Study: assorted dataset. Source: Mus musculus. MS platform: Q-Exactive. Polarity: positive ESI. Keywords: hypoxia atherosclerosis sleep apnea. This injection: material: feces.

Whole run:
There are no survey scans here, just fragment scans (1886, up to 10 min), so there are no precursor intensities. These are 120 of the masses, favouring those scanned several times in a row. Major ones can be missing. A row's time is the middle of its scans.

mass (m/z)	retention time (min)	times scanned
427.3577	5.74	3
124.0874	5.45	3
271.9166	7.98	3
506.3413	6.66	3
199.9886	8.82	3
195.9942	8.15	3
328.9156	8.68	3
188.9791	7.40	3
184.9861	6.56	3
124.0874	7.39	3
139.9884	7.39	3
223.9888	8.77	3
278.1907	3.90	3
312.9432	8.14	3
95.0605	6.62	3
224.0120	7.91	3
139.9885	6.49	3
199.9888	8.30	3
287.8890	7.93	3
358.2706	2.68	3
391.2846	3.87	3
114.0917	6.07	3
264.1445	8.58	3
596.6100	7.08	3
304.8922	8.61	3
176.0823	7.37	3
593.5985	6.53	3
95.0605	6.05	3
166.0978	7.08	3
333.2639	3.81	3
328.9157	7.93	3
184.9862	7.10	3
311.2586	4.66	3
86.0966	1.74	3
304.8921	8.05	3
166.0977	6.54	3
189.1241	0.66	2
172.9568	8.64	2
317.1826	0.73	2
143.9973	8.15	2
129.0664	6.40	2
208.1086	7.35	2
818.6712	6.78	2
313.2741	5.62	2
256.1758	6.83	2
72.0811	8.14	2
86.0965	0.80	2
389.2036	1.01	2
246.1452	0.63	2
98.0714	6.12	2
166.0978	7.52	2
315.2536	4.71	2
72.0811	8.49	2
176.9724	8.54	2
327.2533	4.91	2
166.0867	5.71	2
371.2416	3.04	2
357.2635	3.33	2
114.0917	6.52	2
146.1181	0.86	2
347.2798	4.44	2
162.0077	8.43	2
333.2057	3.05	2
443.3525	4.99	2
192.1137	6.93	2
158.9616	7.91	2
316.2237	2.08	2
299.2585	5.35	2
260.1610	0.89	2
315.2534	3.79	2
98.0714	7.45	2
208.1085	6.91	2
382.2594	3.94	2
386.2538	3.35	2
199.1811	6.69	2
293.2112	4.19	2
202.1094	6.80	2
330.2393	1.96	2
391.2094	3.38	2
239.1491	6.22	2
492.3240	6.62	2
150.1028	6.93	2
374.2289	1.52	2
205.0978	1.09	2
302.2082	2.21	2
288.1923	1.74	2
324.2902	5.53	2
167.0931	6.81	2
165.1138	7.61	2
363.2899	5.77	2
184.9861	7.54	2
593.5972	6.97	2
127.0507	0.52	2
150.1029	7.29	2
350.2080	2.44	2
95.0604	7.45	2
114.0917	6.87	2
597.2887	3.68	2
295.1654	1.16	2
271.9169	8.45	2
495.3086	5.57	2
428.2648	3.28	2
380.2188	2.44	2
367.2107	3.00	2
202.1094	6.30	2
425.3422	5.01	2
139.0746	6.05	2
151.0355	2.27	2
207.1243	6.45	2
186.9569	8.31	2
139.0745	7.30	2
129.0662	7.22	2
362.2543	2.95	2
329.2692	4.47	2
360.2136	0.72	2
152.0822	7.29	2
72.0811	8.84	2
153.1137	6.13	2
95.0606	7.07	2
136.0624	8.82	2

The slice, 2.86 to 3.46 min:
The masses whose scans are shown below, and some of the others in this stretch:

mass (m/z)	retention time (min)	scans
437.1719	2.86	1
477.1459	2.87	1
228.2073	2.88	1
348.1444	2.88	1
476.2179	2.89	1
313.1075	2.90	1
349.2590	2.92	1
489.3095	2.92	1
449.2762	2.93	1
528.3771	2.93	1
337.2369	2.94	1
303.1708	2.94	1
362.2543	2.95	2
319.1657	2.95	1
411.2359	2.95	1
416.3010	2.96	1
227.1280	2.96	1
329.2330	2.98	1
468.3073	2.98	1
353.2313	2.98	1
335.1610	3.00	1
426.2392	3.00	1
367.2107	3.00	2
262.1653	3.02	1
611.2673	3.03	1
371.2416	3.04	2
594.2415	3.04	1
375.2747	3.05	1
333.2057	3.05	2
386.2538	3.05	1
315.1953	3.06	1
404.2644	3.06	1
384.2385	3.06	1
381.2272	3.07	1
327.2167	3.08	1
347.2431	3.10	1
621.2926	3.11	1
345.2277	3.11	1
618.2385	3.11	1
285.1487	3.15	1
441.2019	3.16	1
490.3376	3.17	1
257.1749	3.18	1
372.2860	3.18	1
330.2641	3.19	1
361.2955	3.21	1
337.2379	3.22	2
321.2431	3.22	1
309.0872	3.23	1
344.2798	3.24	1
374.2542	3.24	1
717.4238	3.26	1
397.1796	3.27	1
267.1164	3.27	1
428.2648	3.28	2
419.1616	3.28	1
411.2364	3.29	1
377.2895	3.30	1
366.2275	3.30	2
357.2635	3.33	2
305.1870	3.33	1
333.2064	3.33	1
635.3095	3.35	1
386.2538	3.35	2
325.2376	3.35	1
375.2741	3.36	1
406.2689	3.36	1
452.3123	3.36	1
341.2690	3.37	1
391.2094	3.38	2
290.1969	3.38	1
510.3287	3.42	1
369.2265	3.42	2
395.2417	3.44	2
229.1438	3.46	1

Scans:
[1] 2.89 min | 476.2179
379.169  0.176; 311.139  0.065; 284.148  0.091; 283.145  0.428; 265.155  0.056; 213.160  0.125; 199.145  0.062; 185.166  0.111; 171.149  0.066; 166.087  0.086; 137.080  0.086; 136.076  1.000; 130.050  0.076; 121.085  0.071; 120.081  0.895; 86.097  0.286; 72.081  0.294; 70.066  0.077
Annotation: C27H30N3O5+; most likely C27H29N3O5 as [M+H]+. No structure assigned. Confidence 0.99.
Candidates for C27H29N3O5 [M+H]+, with the chance of each:
  47% Phe-Tyr-Phe, NC(Cc1ccccc1)C(=O)NC(Cc1ccc(O)cc1)C(=O)NC(Cc1ccccc1)C(=O)O
  10% Phe-Phe-Tyr, NC(Cc1ccccc1)C(=O)NC(Cc1ccccc1)C(=O)NC(Cc1ccc(O)cc1)C(=O)O
  9% Tyr-Phe-Phe, NC(Cc1ccc(O)cc1)C(=O)NC(Cc1ccccc1)C(=O)NC(Cc1ccccc1)C(=O)O
  34% other
Peaks:
  379.169: C25H21N3O+•
  311.139: C18H19N2O3+
  283.145: C17H19N2O2+
  265.155: C14H21N2O3+
  213.160: C11H21N2O2+
  199.145: C10H19N2O2+
  185.166: C10H21N2O+
  171.149: C9H19N2O+
  166.087: C9H12NO2+
  136.076: C8H10NO+
  130.050: C5H8NO3+
  120.081: C8H10N+
  86.097: C5H12N+
  72.081: C4H10N+
  70.066: C4H8N+

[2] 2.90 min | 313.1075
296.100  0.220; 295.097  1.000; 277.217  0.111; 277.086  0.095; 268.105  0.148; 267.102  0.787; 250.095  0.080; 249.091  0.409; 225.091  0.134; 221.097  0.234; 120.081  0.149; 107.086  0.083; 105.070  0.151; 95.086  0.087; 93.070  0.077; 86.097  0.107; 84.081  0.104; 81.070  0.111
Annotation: Level 4: C18H17O5+.
Peaks:
  295.097: C18H15O4+
  277.086: C18H13O3+
  267.102: C17H15O3+
  249.091: C17H13O2+
  225.091: C15H13O2+
  221.097: C16H13O+
  107.086: C8H11+
  105.070: C8H9+
  95.086: C7H11+
  93.070: C7H9+
  81.070: C6H9+

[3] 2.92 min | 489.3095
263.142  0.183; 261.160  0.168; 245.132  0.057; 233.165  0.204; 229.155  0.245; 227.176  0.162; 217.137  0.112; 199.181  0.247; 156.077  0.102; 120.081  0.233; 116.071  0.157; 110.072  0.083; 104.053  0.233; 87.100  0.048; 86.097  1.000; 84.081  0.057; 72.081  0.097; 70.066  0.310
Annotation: Composition C26H41N4O5+; not identified further. Confidence 1.00. Class: Polypeptides.
Peaks:
  263.142: C17H17N3+•
  261.160: C15H21N2O2+
  233.165: C14H21N2O+
  229.155: C11H21N2O3+
  227.176: C12H23N2O2+
  199.181: C11H23N2O+
  156.077: C6H10N3O2+
  120.081: C8H10N+
  116.071: C5H10NO2+
  110.072: C5H8N3+
  86.097: C5H12N+
  84.081: C5H10N+
  72.081: C4H10N+
  70.066: C4H8N+

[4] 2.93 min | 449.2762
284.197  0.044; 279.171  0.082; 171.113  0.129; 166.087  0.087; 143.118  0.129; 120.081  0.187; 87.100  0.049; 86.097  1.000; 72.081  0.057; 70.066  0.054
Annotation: C23H37N4O5+; most likely C23H36N4O5 as [M+H]+. No structure assigned. Confidence 0.99. Class: Polypeptides.
Peaks:
  284.197: C14H26N3O3+
  279.171: C15H23N2O3+
  171.113: C8H15N2O2+
  166.087: C9H12NO2+
  143.118: C7H15N2O+
  120.081: C8H10N+
  86.097: C5H12N+
  72.081: C4H10N+
  70.066: C4H8N+

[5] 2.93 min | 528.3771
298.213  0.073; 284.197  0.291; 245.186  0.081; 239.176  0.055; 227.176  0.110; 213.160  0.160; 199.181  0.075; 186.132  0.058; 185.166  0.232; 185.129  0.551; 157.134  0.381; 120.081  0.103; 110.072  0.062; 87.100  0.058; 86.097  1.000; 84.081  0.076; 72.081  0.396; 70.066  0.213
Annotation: C26H50N5O6+; most likely C26H49N5O6 as [M+H]+. No structure assigned. Confidence 0.99.
Peaks:
  298.213: C15H28N3O3+
  284.197: C14H26N3O3+
  245.186: C12H25N2O3+
  239.176: C13H23N2O2+
  227.176: C12H23N2O2+
  213.160: C11H21N2O2+
  199.181: C11H23N2O+
  185.166: C10H21N2O+
  185.129: C9H17N2O2+
  157.134: C8H17N2O+
  120.081: C8H10N+
  110.072: C5H8N3+
  86.097: C5H12N+
  84.081: C5H10N+
  72.081: C4H10N+
  70.066: C4H8N+

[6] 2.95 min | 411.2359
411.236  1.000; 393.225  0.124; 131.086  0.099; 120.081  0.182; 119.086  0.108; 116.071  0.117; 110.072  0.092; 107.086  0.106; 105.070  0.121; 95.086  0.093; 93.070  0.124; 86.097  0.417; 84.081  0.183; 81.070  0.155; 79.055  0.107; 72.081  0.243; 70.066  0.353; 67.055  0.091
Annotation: Formula C18H30N6O5 ([M+H]+), rings plus double bonds: 7. No structure assigned.
Peaks:
  411.236: C18H31N6O5+ precursor
  393.225: C18H29N6O4+
  131.086: C10H11+
  120.081: C8H10N+
  119.086: C9H11+
  116.071: C5H10NO2+
  110.072: C5H8N3+
  107.086: C8H11+
  105.070: C8H9+
  95.086: C7H11+
  93.070: C7H9+
  86.097: C5H12N+
  84.081: C5H10N+
  81.070: C6H9+
  79.055: C6H7+
  72.081: C4H10N+
  70.066: C4H8N+
  67.055: C5H7+

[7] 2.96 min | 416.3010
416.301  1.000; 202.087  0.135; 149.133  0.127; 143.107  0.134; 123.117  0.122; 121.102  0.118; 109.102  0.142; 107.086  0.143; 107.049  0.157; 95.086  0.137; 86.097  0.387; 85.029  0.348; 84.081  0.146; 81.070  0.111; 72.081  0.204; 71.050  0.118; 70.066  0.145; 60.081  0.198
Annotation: [M+H]+ of CAR 15:1;O2, C22H41NO6 (rule-based lipid annotation). The places of the oxygens and of any double bond are not determined.
Peaks:
  416.301: C22H42NO6+ precursor
  202.087: C12H12NO2+
  149.133: C11H17+
  143.107: C8H15O2+
  123.117: C9H15+
  121.102: C9H13+
  109.102: C8H13+
  107.086: C8H11+
  107.049: C7H7O+
  95.086: C7H11+
  86.097: C5H12N+
  85.029: C4H5O2+
  84.081: C5H10N+
  81.070: C6H9+
  72.081: C4H10N+
  71.050: C4H7O+
  70.066: C4H8N+
  60.081: C3H10N+

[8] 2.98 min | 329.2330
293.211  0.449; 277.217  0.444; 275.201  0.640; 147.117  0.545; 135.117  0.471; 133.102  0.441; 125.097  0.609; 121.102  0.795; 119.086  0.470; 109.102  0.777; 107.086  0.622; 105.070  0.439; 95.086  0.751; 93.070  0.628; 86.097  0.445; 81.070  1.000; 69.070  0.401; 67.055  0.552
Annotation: Precursor loses 2 H2O to 293.211, 3 H2O to 275.201. Small ions: 135.117 C10H15+, 125.097 C8H13O+, 121.102 C9H13+, 119.086 C9H11+, 109.102 C8H13+, 107.086 C8H11+, 105.070 C8H9+, 95.086 C7H11+, 93.070 C7H9+, 86.097 C5H12N+, 81.070 C6H9+, 69.070 C5H9+, 67.055 C5H7+.

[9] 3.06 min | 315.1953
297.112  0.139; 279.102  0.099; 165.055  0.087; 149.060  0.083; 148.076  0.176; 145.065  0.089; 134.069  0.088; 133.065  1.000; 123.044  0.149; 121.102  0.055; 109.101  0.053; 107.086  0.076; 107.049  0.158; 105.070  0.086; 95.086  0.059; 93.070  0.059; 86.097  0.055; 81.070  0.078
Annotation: Composition C20H27O3+; not identified further. Confidence 1.00.
Peaks:
  165.055: C9H9O3+
  149.060: C9H9O2+
  145.065: C10H9O+
  133.065: C9H9O+
  123.044: C7H7O2+
  121.102: C9H13+
  109.101: C8H13+
  107.086: C8H11+
  107.049: C7H7O+
  105.070: C8H9+
  95.086: C7H11+
  93.070: C7H9+
  81.070: C6H9+

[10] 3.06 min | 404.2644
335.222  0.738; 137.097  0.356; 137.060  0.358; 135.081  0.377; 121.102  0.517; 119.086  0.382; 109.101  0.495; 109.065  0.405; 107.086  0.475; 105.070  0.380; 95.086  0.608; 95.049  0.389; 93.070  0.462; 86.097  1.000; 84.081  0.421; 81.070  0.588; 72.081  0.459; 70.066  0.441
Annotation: Composition C20H38NO7+; not identified further. Confidence 0.99.
Peaks:
  137.097: C9H13O+
  137.060: C8H9O2+
  135.081: C9H11O+
  121.102: C9H13+
  119.086: C9H11+
  109.101: C8H13+
  109.065: C7H9O+
  107.086: C8H11+
  105.070: C8H9+
  95.086: C7H11+
  95.049: C6H7O+
  93.070: C7H9+
  81.070: C6H9+

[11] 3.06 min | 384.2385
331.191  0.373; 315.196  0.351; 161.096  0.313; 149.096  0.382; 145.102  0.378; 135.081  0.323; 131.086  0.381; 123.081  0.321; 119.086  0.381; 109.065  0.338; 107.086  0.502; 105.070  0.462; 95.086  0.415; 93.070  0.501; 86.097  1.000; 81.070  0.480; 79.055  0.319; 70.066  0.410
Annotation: Composition C20H34NO6+; not identified further. Confidence 1.00.
Peaks:
  331.191: C20H27O4+
  161.096: C11H13O+
  149.096: C10H13O+
  145.102: C11H13+
  135.081: C9H11O+
  131.086: C10H11+
  123.081: C8H11O+
  119.086: C9H11+
  109.065: C7H9O+
  107.086: C8H11+
  105.070: C8H9+
  95.086: C7H11+
  93.070: C7H9+
  81.070: C6H9+
  79.055: C6H7+

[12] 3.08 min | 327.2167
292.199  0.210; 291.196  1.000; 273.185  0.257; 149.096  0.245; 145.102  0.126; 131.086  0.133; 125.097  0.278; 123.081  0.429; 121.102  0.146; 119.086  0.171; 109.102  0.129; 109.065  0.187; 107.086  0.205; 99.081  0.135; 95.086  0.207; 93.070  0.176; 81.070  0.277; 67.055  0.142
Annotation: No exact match. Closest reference: FA 18:2;O3 ([M+H-H2O]+ 311.2217), shifted by +15.9949 (+O). 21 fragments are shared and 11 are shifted. Ion formula C18H31O5+. The formula is firmer than the structure.
Peaks:
  291.196: C18H27O3+
  273.185: C18H25O2+
  149.096: C10H13O+
  145.102: C11H13+
  131.086: C10H11+
  125.097: C8H13O+
  123.081: C8H11O+
  121.102: C9H13+
  119.086: C9H11+
  109.102: C8H13+
  109.065: C7H9O+
  107.086: C8H11+
  99.081: C6H11O+
  95.086: C7H11+
  93.070: C7H9+
  81.070: C6H9+
  67.055: C5H7+

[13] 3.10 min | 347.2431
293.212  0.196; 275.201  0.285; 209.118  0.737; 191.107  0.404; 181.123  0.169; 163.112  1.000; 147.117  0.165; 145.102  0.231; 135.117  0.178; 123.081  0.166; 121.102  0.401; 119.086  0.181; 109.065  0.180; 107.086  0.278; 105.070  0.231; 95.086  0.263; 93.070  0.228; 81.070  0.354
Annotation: C18H35O6+; most likely C18H34O6 as [M+H]+. No structure assigned. Confidence 0.93.
Peaks:
  293.212: C18H29O3+
  275.201: C18H27O2+
  181.123: C11H17O2+
  163.112: C11H15O+
  147.117: C11H15+
  145.102: C11H13+
  135.117: C10H15+
  123.081: C8H11O+
  121.102: C9H13+
  119.086: C9H11+
  109.065: C7H9O+
  107.086: C8H11+
  105.070: C8H9+
  95.086: C7H11+
  93.070: C7H9+
  81.070: C6H9+

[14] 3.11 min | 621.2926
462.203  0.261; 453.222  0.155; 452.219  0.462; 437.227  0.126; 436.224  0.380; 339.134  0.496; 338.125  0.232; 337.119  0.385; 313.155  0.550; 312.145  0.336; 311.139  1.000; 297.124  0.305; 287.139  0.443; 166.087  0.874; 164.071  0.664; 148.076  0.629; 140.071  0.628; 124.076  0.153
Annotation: C33H41N4O8+; most likely C33H40N4O8 as [M+H]+. No structure assigned. Confidence 0.98. Class: Tetrapyrroles and derivatives.
Peaks:
  462.203: C26H28N3O5+
  452.219: C25H30N3O5+
  436.224: C25H30N3O4+
  339.134: C19H19N2O4+
  338.125: C16H20NO7+
  337.119: C19H17N2O4+
  313.155: C18H21N2O3+
  311.139: C18H19N2O3+
  297.124: C17H17N2O3+
  287.139: C16H19N2O3+
  166.087: C9H12NO2+
  164.071: C9H10NO2+
  148.076: C9H10NO+
  140.071: C7H10NO2+
  124.076: C7H10NO+

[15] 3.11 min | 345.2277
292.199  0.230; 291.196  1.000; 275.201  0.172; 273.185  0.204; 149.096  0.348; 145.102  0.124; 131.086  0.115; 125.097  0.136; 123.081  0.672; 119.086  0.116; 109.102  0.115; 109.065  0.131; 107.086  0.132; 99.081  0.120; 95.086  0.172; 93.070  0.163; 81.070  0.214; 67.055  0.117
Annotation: C18H33O6+; most likely C18H32O6 as [M+H]+. No structure assigned. Confidence 0.87.
Candidates for C18H32O6 [M+H]+, with the chance of each:
  7% delta14-10-PhytoF, CCC(O)C=CC1OC(C(O)CCCCCCCC(=O)O)CC1O
  6% FA 18:2+4O, CCC(O)C1CC(O)C(C=CC(O)CCCCCCCC(=O)O)O1
  4% delta10-13-PhytoF, CCC1OC(C(O)C=CC(O)CCCCCCCC(=O)O)CC1O
  4% delta14-9-PhytoF, CCC(O)C=CC(O)C1CC(O)C(CCCCCCCC(=O)O)O1
  79% other
Peaks:
  291.196: C18H27O3+
  273.185: C18H25O2+
  149.096: C10H13O+
  145.102: C11H13+
  131.086: C10H11+
  125.097: C8H13O+
  123.081: C8H11O+
  119.086: C9H11+
  109.102: C8H13+
  109.065: C7H9O+
  107.086: C8H11+
  99.081: C6H11O+
  95.086: C7H11+
  93.070: C7H9+
  81.070: C6H9+
  67.055: C5H7+

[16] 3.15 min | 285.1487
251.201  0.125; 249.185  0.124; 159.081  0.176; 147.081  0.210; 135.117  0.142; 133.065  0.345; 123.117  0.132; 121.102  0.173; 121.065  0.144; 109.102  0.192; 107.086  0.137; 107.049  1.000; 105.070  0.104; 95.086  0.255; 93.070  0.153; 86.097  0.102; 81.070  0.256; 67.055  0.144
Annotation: Precursor ion composition C18H21O3+; no structure assigned.
Peaks:
  159.081: C11H11O+
  147.081: C10H11O+
  135.117: C10H15+
  133.065: C9H9O+
  123.117: C9H15+
  121.102: C9H13+
  121.065: C8H9O+
  109.102: C8H13+
  107.086: C8H11+
  107.049: C7H7O+
  105.070: C8H9+
  95.086: C7H11+
  93.070: C7H9+
  81.070: C6H9+
  67.055: C5H7+

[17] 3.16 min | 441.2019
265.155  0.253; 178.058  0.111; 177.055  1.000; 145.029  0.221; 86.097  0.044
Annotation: Level 2: Diferuloyl putrescine | C24H28N2O6 | [M+H]+ | COc1cc(C=CC(=O)NCCCCNC(=O)C=Cc2ccc(O)c(OC)c2)ccc1O.
Peaks:
  265.155: C14H21N2O3+ (piece *NCCCCNC(=O)C=Cc1ccc(O)c(OC)c1)
  177.055: C10H9O3+ feruloyl acylium
  145.029: C9H5O2+

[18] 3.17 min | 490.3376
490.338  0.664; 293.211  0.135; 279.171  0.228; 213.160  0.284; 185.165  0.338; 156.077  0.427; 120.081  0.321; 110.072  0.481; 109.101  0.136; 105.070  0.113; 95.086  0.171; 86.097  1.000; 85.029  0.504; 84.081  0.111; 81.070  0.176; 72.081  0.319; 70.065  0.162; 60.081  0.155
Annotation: Small ions: 156.077 C6H10N3O2+, 120.081 C8H10N+, 110.072 C5H8N3+, 109.101 C8H13+, 105.070 C8H9+, 95.086 C7H11+, 86.097 C5H12N+, 85.029 C4H5O2+, 84.081 C5H10N+, 81.070 C6H9+, 72.081 C4H10N+, 70.065 C4H8N+, 60.081 C3H10N+.

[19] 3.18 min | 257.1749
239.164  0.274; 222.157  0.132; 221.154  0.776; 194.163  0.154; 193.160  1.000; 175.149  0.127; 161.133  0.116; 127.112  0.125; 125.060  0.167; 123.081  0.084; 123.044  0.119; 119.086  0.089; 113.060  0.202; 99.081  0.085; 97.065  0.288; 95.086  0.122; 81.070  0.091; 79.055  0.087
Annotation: Composition C14H25O4+; not identified further. Confidence 1.00.
Peaks:
  239.164: C14H23O3+
  221.154: C14H21O2+
  193.160: C13H21O+
  175.149: C13H19+
  161.133: C12H17+
  127.112: C8H15O+
  125.060: C7H9O2+
  123.081: C8H11O+
  123.044: C7H7O2+
  119.086: C9H11+
  113.060: C6H9O2+
  99.081: C6H11O+
  97.065: C6H9O+
  95.086: C7H11+
  81.070: C6H9+
  79.055: C6H7+

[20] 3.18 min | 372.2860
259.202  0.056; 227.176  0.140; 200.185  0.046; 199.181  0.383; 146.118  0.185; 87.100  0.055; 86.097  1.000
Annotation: C19H38N3O4+; most likely C19H37N3O4 as [M+H]+. No structure assigned. Confidence 0.96.
Peaks:
  259.202: C13H27N2O3+
  227.176: C12H23N2O2+
  199.181: C11H23N2O+
  146.118: C7H16NO2+
  86.097: C5H12N+

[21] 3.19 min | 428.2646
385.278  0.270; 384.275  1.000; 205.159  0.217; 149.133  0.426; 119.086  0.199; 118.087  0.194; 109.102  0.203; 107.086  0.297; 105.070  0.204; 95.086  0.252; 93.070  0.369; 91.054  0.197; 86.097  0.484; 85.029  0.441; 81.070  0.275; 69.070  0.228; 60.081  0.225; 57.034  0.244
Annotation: Composition C22H38NO7+; not identified further. Confidence 0.99.
Peaks:
  384.275: C21H38NO5+
  205.159: C14H21O+
  149.133: C11H17+
  119.086: C9H11+
  109.102: C8H13+
  107.086: C8H11+
  105.070: C8H9+
  95.086: C7H11+
  93.070: C7H9+
  91.054: C7H7+
  85.029: C4H5O2+
  81.070: C6H9+
  69.070: C5H9+
  57.034: C3H5O+

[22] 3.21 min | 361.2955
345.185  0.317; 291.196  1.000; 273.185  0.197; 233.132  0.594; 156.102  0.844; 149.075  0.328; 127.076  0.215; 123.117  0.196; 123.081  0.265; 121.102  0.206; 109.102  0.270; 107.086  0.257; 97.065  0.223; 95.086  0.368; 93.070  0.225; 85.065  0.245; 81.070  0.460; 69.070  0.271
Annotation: Small ions: 156.102 C8H14NO2+, 127.076 C7H11O2+, 123.117 C9H15+, 123.081 C8H11O+, 121.102 C9H13+, 109.102 C8H13+, 107.086 C8H11+, 97.065 C6H9O+, 95.086 C7H11+, 93.070 C7H9+, 85.065 C5H9O+, 81.070 C6H9+, 69.070 C5H9+.

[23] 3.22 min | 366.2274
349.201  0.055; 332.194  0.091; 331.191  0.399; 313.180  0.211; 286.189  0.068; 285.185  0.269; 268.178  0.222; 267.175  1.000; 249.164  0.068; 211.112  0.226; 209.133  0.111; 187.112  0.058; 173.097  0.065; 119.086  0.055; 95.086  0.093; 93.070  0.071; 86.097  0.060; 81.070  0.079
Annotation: C20H32NO5+; most likely C20H28O5 as [M+NH4]+. No structure assigned. Confidence 0.92. Class: Prenol lipids.
Peaks:
  331.191: C20H27O4+
  313.180: C20H25O3+
  285.185: C19H25O2+
  267.175: C19H23O+
  249.164: C19H21+
  187.112: C13H15O+
  173.097: C12H13O+
  119.086: C9H11+
  95.086: C7H11+
  93.070: C7H9+
  81.070: C6H9+

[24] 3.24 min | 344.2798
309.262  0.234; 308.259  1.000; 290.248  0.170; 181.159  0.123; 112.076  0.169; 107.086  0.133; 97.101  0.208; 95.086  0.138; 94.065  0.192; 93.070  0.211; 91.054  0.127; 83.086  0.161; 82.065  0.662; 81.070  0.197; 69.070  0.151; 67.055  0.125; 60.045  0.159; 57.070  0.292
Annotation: Composition C19H38NO4+; not identified further. Confidence 0.99.
Peaks:
  308.259: C19H34NO2+
  290.248: C19H32NO+
  181.159: C12H21O+
  112.076: C6H10NO+
  107.086: C8H11+
  97.101: C7H13+
  95.086: C7H11+
  94.065: C6H8N+
  93.070: C7H9+
  91.054: C7H7+
  83.086: C6H11+
  82.065: C5H8N+
  81.070: C6H9+
  69.070: C5H9+
  67.055: C5H7+
  60.045: C2H6NO+
  57.070: C4H9+

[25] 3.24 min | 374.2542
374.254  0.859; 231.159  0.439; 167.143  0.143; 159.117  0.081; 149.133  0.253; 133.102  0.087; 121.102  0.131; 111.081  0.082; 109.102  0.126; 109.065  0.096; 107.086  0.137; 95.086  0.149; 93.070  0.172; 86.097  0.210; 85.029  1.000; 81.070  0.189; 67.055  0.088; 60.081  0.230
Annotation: Fragments are those of a acylcarnitine. Mass fits CAR 12:1;O2, C19H35NO6, as [M+H]+.
Peaks:
  374.254: C19H36NO6+ precursor
  231.159: C12H23O4+
  167.143: C11H19O+
  159.117: C12H15+
  149.133: C11H17+
  133.102: C10H13+
  121.102: C9H13+
  111.081: C7H11O+
  109.102: C8H13+
  109.065: C7H9O+
  107.086: C8H11+
  95.086: C7H11+
  93.070: C7H9+
  86.097: C5H12N+
  85.029: C4H5O2+
  81.070: C6H9+
  67.055: C5H7+
  60.081: C3H10N+

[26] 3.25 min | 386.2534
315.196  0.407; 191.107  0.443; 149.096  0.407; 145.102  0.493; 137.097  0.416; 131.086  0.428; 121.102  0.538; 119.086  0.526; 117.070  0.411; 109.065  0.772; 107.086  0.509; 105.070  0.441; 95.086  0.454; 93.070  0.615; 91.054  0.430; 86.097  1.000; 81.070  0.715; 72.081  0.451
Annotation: Composition C20H36NO6+; not identified further. Confidence 0.99.
Peaks:
  315.196: C20H27O3+
  191.107: C12H15O2+
  149.096: C10H13O+
  145.102: C11H13+
  137.097: C9H13O+
  131.086: C10H11+
  121.102: C9H13+
  119.086: C9H11+
  117.070: C9H9+
  109.065: C7H9O+
  107.086: C8H11+
  105.070: C8H9+
  95.086: C7H11+
  93.070: C7H9+
  91.054: C7H7+
  81.070: C6H9+

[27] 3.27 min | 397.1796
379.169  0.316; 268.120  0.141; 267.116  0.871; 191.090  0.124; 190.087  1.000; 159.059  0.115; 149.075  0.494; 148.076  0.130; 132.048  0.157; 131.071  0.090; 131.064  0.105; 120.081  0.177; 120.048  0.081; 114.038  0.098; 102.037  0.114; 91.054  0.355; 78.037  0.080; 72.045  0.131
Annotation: C19H29N2O5S+; most likely C19H28N2O5S as [M+H]+. No structure assigned. Confidence 0.99.
Candidates for C19H28N2O5S [M+H]+, with the chance of each:
  21% CC(C)(CO)C(O)C(=O)NCCC(=O)NCCSC(=O)Cc1ccccc1 (in silico)
  79% other
Peaks:
  379.169: C19H27N2O4S+
  267.116: C13H19N2O2S+
  190.087: C11H12NO2+
  159.059: C6H11N2OS+
  149.075: C5H13N2OS+
  148.076: C9H10NO+
  132.048: C5H10NOS+
  131.071: C6H11O3+
  131.064: C5H11N2S+
  120.081: C8H10N+
  120.048: C4H10NOS+
  114.038: C5H8NS+
  102.037: C4H8NS+
  91.054: C7H7+
  78.037: C2H8NS+
  72.045: C3H6NO+

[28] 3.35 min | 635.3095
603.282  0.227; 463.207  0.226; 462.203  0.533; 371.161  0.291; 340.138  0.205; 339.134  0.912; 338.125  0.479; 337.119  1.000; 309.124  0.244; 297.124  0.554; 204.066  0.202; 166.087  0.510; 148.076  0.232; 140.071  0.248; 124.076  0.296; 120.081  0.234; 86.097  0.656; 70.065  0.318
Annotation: C34H43N4O8+; most likely C34H42N4O8 as [M+H]+. No structure assigned. Confidence 0.91. Class: Tetrapyrroles and derivatives.
Candidates for C34H42N4O8 [M+H]+, with the chance of each:
  12% CCC1=C(C)C(Cc2[nH]c(C3c4[nH]c(CC5NC(=O)C(C)=C5CCO)c(C)c4C(=O)C3C(=O)OC)c(CCC(=O)O)c2C)NC1=O (in silico)
  88% other
Peaks:
  603.282: C33H39N4O7+
  462.203: C26H28N3O5+
  371.161: C20H23N2O5+
  339.134: C19H19N2O4+
  338.125: C16H20NO7+
  337.119: C19H17N2O4+
  309.124: C18H17N2O3+
  297.124: C17H17N2O3+
  204.066: C11H10NO3+
  166.087: C9H12NO2+
  148.076: C9H10NO+
  140.071: C7H10NO2+
  124.076: C7H10NO+
  120.081: C8H10N+
  86.097: C5H12N+
  70.065: C4H8N+

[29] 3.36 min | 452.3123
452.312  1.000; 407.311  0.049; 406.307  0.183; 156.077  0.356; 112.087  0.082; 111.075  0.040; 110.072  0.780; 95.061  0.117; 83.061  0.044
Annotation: C24H42N3O5+; most likely C24H41N3O5 as [M+H]+. No structure assigned. Confidence 0.90. Class: Carboxylic acids and derivatives.
Candidates for C24H41N3O5 [M+H]+, with the chance of each:
  9% O=C(O)CCCCCCCCCCCCCCCCC(=O)NC(Cc1cnc[nH]1)C(=O)O (in silico)
  5% O=C(CCCCCCCC1OC1CCCCCCCCO)NC(Cc1cnc[nH]1)C(=O)O (in silico)
  86% other
Peaks:
  452.312: C24H42N3O5+ precursor
  406.307: C23H40N3O3+
  156.077: C6H10N3O2+
  112.087: C5H10N3+
  110.072: C5H8N3+
  95.061: C5H7N2+
  83.061: C4H7N2+

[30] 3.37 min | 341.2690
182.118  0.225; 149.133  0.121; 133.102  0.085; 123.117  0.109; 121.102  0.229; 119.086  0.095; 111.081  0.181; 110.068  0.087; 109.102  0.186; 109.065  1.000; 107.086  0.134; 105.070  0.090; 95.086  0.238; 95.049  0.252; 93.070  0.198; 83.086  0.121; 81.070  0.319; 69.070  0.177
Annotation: Composition C20H37O4+; not identified further. Confidence 1.00.
Peaks:
  149.133: C11H17+
  133.102: C10H13+
  123.117: C9H15+
  121.102: C9H13+
  119.086: C9H11+
  111.081: C7H11O+
  109.102: C8H13+
  109.065: C7H9O+
  107.086: C8H11+
  105.070: C8H9+
  95.086: C7H11+
  95.049: C6H7O+
  93.070: C7H9+
  83.086: C6H11+
  81.070: C6H9+
  69.070: C5H9+

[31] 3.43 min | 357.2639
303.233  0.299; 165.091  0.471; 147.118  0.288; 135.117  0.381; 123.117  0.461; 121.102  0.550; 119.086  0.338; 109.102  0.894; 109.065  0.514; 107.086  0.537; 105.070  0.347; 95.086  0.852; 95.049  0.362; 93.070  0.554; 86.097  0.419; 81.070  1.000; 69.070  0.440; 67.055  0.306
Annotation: Precursor loses 3 H2O to 303.233. Small ions: 147.118 C11H15+, 135.117 C10H15+, 123.117 C9H15+, 121.102 C9H13+, 119.086 C9H11+, 109.102 C8H13+, 109.065 C7H9O+, 107.086 C8H11+, 105.070 C8H9+, 95.086 C7H11+, 95.049 C6H7O+, 93.070 C7H9+, 86.097 C5H12N+, 81.070 C6H9+, 69.070 C5H9+, 67.055 C5H7+.

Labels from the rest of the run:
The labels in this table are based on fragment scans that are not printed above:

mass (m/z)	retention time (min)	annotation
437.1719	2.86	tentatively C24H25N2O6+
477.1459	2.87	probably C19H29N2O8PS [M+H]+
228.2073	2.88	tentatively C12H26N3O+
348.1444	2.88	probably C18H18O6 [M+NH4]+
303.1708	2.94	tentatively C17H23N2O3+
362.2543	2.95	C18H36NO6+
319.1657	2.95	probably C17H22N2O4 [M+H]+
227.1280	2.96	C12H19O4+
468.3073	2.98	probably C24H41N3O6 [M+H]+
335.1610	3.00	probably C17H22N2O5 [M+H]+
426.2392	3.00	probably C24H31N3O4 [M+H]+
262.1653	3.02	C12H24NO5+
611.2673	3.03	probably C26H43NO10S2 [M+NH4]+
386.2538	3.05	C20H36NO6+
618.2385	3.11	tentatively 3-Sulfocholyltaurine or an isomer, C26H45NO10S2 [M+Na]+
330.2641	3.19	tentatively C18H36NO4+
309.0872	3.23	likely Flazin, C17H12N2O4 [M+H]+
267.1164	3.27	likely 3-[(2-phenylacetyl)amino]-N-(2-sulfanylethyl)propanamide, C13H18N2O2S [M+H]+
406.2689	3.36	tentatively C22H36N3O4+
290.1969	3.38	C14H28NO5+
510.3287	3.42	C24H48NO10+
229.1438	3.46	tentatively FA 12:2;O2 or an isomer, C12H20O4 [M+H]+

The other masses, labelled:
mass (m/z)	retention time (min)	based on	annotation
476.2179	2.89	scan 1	probably C27H29N3O5 [M+H]+
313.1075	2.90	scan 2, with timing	probably [M+H-H2O]+ of the molecule that gives 348.1444 (C18H18O6)
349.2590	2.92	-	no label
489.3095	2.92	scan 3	C26H41N4O5+
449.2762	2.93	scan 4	probably C23H36N4O5 [M+H]+
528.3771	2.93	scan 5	probably C26H49N5O6 [M+H]+
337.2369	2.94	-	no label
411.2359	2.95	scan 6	probably C18H30N6O5 [M+H]+
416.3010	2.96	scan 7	CAR 15:1;O2, C22H41NO6 [M+H]+
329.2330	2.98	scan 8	no label
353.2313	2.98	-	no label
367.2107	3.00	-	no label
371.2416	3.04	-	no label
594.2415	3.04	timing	probably [M+H]+ of the molecule that gives 611.2673 (C26H43NO10S2)
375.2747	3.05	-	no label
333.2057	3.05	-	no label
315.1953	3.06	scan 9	C20H27O3+
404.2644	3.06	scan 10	C20H38NO7+
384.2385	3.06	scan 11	C20H34NO6+
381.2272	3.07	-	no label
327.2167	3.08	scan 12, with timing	probably [M+H-H2O]+ of the molecule that gives 345.2277 (C18H32O6)
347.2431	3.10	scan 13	probably C18H34O6 [M+H]+
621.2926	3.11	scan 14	probably C33H40N4O8 [M+H]+
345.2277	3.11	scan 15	probably C18H32O6 [M+H]+
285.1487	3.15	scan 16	C18H21O3+
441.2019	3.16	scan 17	putatively Diferuloyl putrescine, C24H28N2O6 [M+H]+
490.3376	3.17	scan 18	no label
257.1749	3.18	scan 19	C14H25O4+
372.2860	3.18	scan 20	probably C19H37N3O4 [M+H]+
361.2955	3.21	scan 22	no label
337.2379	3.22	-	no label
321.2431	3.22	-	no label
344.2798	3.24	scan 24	C19H38NO4+
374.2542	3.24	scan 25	CAR 12:1;O2, C19H35NO6 [M+H]+
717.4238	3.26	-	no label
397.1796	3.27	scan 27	probably C19H28N2O5S [M+H]+
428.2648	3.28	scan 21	C22H38NO7+
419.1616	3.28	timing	probably [M+Na]+ of the molecule that gives 397.1796 (C19H28N2O5S)
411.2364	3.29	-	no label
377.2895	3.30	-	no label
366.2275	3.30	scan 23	probably C20H28O5 [M+NH4]+
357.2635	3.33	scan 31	no label
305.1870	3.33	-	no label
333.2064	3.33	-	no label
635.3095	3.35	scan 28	probably C34H42N4O8 [M+H]+
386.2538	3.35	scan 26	C20H36NO6+
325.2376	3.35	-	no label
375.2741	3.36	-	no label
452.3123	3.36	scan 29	probably C24H41N3O5 [M+H]+
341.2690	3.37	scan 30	C20H37O4+
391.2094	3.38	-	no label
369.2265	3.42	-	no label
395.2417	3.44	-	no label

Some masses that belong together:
- At 2.88 min, 2 masses probably come from one molecule, C18H18O6: 348.1444 [M+NH4]+ and 313.1075 [M+H-H2O]+.
- At 3.03 min, 2 masses probably come from one molecule, C26H43NO10S2: 611.2673 [M+NH4]+ and 594.2415 [M+H]+.
- At 3.11 min, 2 masses probably come from one molecule, C18H32O6: 345.2277 [M+H]+ and 327.2167 [M+H-H2O]+.
- At 3.27 min, 2 masses probably come from one molecule, C19H28N2O5S: 397.1796 [M+H]+ and 419.1616 [M+Na]+.